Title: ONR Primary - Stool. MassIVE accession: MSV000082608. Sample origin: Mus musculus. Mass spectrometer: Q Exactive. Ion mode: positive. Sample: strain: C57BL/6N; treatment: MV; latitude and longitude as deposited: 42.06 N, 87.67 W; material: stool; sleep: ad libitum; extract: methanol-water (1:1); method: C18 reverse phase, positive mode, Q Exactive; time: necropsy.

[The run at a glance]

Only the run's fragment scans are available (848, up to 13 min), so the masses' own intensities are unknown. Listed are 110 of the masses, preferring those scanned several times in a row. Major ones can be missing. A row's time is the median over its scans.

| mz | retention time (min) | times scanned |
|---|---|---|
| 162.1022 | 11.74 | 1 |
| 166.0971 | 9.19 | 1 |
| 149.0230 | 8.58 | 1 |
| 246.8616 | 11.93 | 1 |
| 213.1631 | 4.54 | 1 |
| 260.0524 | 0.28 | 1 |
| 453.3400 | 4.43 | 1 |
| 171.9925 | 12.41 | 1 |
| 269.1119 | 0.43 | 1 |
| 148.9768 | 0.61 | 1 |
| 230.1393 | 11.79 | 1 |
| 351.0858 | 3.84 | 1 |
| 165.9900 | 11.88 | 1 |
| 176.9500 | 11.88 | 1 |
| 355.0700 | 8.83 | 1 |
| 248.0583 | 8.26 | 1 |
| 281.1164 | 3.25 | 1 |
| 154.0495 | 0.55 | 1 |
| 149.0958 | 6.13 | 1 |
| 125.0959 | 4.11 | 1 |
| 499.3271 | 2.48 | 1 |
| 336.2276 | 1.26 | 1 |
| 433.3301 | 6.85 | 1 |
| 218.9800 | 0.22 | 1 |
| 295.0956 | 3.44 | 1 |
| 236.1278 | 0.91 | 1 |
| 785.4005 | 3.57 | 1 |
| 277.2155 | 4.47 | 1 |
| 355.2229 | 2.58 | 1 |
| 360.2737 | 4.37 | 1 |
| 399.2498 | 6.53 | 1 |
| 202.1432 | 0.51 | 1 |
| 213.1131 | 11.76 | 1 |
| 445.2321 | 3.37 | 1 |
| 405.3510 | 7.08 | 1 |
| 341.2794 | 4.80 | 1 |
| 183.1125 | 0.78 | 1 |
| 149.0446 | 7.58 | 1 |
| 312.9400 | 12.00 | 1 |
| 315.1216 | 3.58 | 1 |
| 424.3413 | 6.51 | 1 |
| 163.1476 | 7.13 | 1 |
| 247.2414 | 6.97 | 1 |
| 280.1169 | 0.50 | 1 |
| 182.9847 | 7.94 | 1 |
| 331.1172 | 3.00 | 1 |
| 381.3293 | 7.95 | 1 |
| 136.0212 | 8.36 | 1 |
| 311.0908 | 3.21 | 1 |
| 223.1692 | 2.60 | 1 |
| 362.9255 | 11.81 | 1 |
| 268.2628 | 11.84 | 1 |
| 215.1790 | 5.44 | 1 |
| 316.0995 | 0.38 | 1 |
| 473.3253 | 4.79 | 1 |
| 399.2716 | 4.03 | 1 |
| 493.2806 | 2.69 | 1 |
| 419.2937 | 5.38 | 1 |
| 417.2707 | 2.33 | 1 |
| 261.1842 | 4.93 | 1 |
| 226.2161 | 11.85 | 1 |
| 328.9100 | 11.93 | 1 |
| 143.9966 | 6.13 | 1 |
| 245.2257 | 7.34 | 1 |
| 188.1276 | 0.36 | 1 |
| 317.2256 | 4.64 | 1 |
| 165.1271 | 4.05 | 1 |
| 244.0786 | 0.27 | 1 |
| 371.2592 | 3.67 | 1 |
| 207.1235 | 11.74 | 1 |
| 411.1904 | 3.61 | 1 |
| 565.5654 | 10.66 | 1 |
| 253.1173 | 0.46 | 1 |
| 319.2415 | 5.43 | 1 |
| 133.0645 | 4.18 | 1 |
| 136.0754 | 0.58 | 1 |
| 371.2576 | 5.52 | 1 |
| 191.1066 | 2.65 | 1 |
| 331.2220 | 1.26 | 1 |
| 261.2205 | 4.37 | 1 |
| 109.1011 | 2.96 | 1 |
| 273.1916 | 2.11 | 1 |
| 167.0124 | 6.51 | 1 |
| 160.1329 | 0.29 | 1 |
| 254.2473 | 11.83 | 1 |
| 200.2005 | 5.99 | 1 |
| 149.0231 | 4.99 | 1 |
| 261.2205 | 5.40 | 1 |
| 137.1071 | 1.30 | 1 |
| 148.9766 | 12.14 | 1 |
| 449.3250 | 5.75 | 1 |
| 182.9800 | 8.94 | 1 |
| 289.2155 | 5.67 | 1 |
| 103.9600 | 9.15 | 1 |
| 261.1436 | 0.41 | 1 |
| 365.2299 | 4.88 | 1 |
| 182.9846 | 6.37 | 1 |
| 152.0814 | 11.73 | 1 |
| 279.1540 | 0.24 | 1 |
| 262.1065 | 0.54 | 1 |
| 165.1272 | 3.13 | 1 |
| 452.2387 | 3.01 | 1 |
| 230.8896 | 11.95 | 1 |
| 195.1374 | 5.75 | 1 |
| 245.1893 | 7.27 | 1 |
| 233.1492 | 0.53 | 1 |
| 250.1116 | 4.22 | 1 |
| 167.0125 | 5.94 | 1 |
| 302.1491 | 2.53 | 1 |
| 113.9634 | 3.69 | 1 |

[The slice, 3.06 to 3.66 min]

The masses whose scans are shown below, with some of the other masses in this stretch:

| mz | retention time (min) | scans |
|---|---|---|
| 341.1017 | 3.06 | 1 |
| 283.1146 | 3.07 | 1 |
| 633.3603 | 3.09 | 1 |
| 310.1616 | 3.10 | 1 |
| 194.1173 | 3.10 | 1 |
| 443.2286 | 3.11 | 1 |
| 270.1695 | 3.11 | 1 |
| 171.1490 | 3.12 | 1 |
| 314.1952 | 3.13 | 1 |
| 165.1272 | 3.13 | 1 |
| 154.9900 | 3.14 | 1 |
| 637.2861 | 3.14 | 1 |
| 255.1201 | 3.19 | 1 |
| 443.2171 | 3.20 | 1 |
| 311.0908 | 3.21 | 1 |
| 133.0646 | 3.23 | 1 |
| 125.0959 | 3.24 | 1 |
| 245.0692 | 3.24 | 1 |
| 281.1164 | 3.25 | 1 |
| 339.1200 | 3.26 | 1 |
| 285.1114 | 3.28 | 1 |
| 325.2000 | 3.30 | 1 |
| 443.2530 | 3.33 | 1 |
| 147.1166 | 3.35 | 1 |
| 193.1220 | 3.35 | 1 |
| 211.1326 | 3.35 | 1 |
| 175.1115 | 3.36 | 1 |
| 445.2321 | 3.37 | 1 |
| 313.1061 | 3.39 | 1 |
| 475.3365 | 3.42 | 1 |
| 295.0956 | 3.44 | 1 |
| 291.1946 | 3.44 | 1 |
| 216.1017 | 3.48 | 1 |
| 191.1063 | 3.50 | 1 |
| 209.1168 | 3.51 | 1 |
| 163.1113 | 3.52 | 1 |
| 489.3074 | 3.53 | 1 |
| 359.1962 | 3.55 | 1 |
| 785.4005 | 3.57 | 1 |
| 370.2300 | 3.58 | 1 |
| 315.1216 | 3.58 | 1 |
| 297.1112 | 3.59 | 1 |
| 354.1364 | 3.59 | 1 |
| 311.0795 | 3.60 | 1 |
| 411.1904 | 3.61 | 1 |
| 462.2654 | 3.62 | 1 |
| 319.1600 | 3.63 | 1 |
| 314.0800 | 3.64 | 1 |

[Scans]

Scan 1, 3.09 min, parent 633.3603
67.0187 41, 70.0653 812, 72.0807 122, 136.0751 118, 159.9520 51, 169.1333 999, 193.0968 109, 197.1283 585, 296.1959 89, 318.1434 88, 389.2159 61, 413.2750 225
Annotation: C31H49N6O8+; most likely C31H48N6O8 as [M+H]+. No structure assigned. (p = 0.93). Likely class: Polypeptides.
Candidates for C31H48N6O8 [M+H]+, with the chance of each:
0.22 CC(C)C(NC(=O)C(NC(=O)C(NC(=O)C1CCCN1C(=O)C(Cc1ccc(O)cc1)NC(=O)CN)C(C)C)C(C)C)C(=O)O (in silico)
0.78 something else

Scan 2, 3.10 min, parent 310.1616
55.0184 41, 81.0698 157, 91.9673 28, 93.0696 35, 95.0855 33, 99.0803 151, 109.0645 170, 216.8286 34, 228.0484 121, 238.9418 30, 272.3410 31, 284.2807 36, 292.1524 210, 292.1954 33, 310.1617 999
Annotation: C14H25NNaO5+; most likely C14H25NO5 as [M+Na]+. No structure assigned. This ion alone may not settle the call. (p = 0.90)

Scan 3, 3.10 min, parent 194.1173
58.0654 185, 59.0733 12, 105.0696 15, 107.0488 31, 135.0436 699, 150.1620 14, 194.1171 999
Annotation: C11H16NO2+; most likely C11H16NO2 as [M]+. No structure assigned. (p = 0.88).
Candidates for C11H16NO2 [M]+, with the chance of each:
0.50 (4-carboxyphenyl)methyl-trimethylazanium, C[N+](C)(C)Cc1ccc(C(=O)O)cc1
0.06 (3-carboxyphenyl)methyl-trimethylazanium, C[N+](C)(C)Cc1cccc(C(=O)O)c1
0.44 something else

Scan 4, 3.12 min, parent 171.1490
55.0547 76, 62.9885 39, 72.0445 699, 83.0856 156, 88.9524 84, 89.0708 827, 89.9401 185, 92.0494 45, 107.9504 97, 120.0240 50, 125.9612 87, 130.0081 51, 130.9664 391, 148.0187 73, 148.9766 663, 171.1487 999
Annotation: [M+H]+ of C9H18N2O; best candidate, uncertain: 3-Cyclohexyl-1,1-dimethylurea, CN(C)C(=O)NC1CCCCC1. (p = 0.60).
Candidates for C9H18N2O [M+H]+, with the chance of each:
0.60 3-Cyclohexyl-1,1-dimethylurea, CN(C)C(=O)NC1CCCCC1
0.40 something else

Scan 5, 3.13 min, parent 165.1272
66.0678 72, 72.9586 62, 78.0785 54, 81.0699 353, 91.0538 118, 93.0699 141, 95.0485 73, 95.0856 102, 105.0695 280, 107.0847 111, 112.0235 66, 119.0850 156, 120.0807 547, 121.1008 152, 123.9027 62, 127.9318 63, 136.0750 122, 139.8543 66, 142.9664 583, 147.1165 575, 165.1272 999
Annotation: Losses from the precursor: H2O to 147.1165, C2H6O to 119.0850. Small ions: 147.1165 C11H15+, 120.0807 C8H10N+, 119.0850 C9H11+, 105.0695 C8H9+, 81.0699 C6H9+.

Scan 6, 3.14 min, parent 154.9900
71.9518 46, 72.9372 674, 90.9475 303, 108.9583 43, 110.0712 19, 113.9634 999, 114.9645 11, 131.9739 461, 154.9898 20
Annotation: Reads as inorganic or metal-containing ion. (p = 0.80)

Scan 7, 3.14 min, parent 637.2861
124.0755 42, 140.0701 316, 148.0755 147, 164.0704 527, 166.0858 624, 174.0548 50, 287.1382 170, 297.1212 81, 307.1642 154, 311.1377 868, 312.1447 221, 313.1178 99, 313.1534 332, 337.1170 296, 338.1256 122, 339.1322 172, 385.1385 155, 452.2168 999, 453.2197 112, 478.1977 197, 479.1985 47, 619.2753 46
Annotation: Tentative composition C33H41N4O9+. A better scan would help confirm this. (p = 0.69)

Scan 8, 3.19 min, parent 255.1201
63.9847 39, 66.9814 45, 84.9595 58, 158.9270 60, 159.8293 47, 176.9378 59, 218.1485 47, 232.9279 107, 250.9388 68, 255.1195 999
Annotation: Reads as inorganic or metal-containing ion. A better scan would help confirm this. (p = 0.78)

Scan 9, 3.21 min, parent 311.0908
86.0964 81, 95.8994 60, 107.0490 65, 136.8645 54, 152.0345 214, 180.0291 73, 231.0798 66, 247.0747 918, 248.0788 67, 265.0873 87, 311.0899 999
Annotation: C18H15O5+; most likely C18H14O5 as [M+H]+. No structure assigned. A better scan would help confirm this. (p = 0.82)

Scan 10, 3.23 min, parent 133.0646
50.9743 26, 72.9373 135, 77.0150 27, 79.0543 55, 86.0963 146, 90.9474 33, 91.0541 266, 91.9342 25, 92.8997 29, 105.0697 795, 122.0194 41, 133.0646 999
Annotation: Losses from the precursor: CO to 105.0697, C2H2O to 91.0541. Small ions: 105.0697 C8H9+, 91.0541 C7H7+, 86.0963 C5H12N+, 79.0543 C6H7+.

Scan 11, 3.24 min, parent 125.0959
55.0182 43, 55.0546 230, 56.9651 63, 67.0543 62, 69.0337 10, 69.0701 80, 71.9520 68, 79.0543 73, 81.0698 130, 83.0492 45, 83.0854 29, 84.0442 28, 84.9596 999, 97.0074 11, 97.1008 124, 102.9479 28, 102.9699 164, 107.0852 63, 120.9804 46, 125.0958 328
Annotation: C8H13O+; most likely C8H12O as [M+H]+. No structure assigned. Much of the strong signal is not assigned to this ion.

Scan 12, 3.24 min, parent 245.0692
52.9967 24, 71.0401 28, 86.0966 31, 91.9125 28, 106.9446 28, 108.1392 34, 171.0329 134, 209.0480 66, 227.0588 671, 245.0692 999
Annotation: Reads as metal adduct ion. (p = 0.92)

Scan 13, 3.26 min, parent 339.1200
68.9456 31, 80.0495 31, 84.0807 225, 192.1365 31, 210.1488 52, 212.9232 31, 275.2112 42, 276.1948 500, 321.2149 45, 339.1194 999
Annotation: Small ions: 84.0807 C5H10N+, 80.0495 C5H6N+.

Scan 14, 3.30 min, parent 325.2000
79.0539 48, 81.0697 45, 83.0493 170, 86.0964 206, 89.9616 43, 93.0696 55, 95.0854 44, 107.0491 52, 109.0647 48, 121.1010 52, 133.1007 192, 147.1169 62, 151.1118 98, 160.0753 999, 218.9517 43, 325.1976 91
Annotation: Candidate ion formulas, none certain: C19H25N4O+ 0.13. Small ions: 151.1118 C10H15O+, 147.1169 C11H15+, 133.1007 C10H13+, 86.0964 C5H12N+, 83.0493 C5H7O+.

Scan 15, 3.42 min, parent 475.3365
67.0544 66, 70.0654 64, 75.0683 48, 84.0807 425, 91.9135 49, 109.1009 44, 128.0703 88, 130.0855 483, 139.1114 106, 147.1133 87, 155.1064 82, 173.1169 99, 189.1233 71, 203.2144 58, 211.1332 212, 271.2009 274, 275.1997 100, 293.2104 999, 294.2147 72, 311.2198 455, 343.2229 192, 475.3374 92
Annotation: Tentative composition C24H47N2O7+. (p = 0.59)

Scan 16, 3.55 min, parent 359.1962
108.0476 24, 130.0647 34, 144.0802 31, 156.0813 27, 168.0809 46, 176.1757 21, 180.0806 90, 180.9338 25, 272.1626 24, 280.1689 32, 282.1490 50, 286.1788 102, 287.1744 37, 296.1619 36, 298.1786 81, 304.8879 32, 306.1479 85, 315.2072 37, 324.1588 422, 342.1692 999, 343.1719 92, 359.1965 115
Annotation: C20H27N2O4+; most likely C20H26N2O4 as [M+H]+. No structure assigned. (p = 0.89).
Candidates for C20H26N2O4 [M+H]+, with the chance of each:
0.17 O=C(O)CCCCCCCC1NC(C(=O)O)Cc2c1[nH]c1ccccc21 (in silico)
0.83 something else

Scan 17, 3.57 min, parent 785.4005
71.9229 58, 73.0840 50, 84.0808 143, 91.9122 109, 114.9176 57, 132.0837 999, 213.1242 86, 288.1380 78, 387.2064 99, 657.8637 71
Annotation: C38H57N8O8S+; most likely C38H56N8O8S as [M+H]+. No structure assigned. A better scan would help confirm this. (p = 0.73)

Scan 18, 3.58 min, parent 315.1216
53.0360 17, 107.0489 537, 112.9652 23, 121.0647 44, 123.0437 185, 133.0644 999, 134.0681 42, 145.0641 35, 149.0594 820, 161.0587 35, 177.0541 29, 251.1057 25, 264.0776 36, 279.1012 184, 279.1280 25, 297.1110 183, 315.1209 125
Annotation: C18H19O5+; most likely C18H18O5 as [M+H]+. No structure assigned. (p = 0.97). Likely class: Furanoid lignans.
Candidates for C18H18O5 [M+H]+, with the chance of each:
0.26 5-Hydroxyenterolactone, O=C1OCC(Cc2cccc(O)c2)C1Cc1cc(O)cc(O)c1
0.10 4'-Hydroxyenterolactone, O=C1OCC(Cc2ccc(O)c(O)c2)C1Cc1cccc(O)c1
0.08 4-Hydroxyenterolactone, O=C1OCC(Cc2cccc(O)c2)C1Cc1ccc(O)c(O)c1
0.04 6'-Hydroxyenterolactone, O=C1OCC(Cc2cc(O)ccc2O)C1Cc1cccc(O)c1
0.04 6-Hydroxyenterolactone, O=C1OCC(Cc2cccc(O)c2)C1Cc1cc(O)ccc1O
0.48 something else

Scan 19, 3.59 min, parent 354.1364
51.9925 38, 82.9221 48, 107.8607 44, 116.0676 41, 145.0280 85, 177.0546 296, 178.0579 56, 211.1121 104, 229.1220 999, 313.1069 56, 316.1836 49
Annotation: Tentative composition C17H24NO5S+. A better scan would help confirm this. (p = 0.87)

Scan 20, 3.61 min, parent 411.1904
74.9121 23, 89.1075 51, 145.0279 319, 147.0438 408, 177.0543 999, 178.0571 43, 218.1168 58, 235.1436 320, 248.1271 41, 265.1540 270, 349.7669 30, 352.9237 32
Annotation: [M+H]+ of C23H26N2O5, probably COc1cc(C=CC(=O)NCCCCNC(=O)C=Cc2ccc(O)cc2)ccc1O. (p = 0.72). Likely class: Cinnamic acids and derivatives.
Candidates for C23H26N2O5 [M+H]+, with the chance of each:
0.72 COc1cc(C=CC(=O)NCCCCNC(=O)C=Cc2ccc(O)cc2)ccc1O
0.04 Coumaroyl feruloylputrescine, COc1cc(C=CC(=O)N(CCCCN)C(=O)C=Cc2ccc(O)cc2)ccc1O
0.24 something else

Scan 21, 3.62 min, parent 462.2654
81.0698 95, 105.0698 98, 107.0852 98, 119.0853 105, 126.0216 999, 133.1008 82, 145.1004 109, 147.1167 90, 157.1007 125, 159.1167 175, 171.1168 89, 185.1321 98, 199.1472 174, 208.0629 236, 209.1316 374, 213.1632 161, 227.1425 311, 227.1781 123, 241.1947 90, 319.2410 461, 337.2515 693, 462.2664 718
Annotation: Tentative composition C26H40NO4S+. (p = 0.64)

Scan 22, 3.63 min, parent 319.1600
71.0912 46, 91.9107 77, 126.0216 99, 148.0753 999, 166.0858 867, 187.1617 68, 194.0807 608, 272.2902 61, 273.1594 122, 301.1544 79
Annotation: Candidate ion formulas, none certain: C12H23N4O6+ 0.31.

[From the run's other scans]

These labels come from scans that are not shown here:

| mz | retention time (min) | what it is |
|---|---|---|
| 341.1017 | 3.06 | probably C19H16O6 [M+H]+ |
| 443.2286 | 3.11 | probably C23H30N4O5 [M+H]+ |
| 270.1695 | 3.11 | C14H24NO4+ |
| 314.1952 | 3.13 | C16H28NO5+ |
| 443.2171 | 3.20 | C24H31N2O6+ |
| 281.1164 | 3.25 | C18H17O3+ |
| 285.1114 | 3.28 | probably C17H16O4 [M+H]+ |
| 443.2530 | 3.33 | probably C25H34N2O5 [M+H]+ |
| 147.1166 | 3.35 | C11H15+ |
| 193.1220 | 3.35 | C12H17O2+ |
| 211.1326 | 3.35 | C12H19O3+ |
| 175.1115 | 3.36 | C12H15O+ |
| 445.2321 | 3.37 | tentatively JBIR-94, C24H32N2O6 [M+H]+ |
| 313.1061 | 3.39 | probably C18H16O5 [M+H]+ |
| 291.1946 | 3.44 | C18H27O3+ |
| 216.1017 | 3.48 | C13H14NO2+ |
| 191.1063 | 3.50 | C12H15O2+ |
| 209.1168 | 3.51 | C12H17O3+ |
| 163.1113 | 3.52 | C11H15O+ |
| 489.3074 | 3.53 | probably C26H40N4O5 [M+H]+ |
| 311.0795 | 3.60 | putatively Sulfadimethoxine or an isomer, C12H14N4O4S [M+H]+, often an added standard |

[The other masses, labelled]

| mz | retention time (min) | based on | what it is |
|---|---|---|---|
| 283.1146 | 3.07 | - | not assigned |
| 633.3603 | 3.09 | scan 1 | probably C31H48N6O8 [M+H]+ |
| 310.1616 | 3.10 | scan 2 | probably C14H25NO5 [M+Na]+ |
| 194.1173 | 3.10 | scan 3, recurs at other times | probably C11H16NO2 [M]+ (perhaps background, or a peak's tail) |
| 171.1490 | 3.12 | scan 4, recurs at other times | tentatively 3-Cyclohexyl-1,1-dimethylurea, C9H18N2O [M+H]+ (perhaps background, or a peak's tail) |
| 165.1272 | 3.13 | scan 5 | not assigned |
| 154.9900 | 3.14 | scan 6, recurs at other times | probably an inorganic or metal-containing ion (perhaps background, or a peak's tail) |
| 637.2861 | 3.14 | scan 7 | tentatively C33H41N4O9+ |
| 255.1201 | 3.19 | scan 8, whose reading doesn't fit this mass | not assigned |
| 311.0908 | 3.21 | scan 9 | probably C18H14O5 [M+H]+ |
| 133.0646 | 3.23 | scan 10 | not assigned |
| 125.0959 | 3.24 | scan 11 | probably C8H12O [M+H]+ (the spectrum may be mixed) |
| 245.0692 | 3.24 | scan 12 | probably a metal adduct ion |
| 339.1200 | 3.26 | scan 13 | not assigned |
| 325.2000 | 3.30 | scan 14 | not assigned |
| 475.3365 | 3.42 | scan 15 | tentatively C24H47N2O7+ |
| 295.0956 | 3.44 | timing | probably [M+H-H2O]+ of the molecule that gives 313.1061 (C18H16O5) |
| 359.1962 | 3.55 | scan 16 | probably C20H26N2O4 [M+H]+ |
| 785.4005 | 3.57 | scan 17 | probably C38H56N8O8S [M+H]+ |
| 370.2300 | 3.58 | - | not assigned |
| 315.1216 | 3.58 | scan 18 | probably C18H18O5 [M+H]+ |
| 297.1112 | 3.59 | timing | probably [M+H-H2O]+ of the molecule that gives 315.1216 (C18H18O5) |
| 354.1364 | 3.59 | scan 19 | tentatively C17H24NO5S+ |
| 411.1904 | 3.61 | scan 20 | likely COc1cc(C=CC(=O)NCCCCNC(=O)C=Cc2ccc(O)cc2)ccc1O, C23H26N2O5 [M+H]+ |
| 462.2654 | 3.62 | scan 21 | tentatively C26H40NO4S+ |
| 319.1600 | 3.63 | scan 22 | not assigned |
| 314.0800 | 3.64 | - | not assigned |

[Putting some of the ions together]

- At 3.39 min, 2 masses probably come from one molecule, C18H16O5: 313.1061 [M+H]+ and 295.0956 [M+H-H2O]+.
- At 3.58 min, 2 masses probably come from one molecule, C18H18O5: 315.1216 [M+H]+ and 297.1112 [M+H-H2O]+.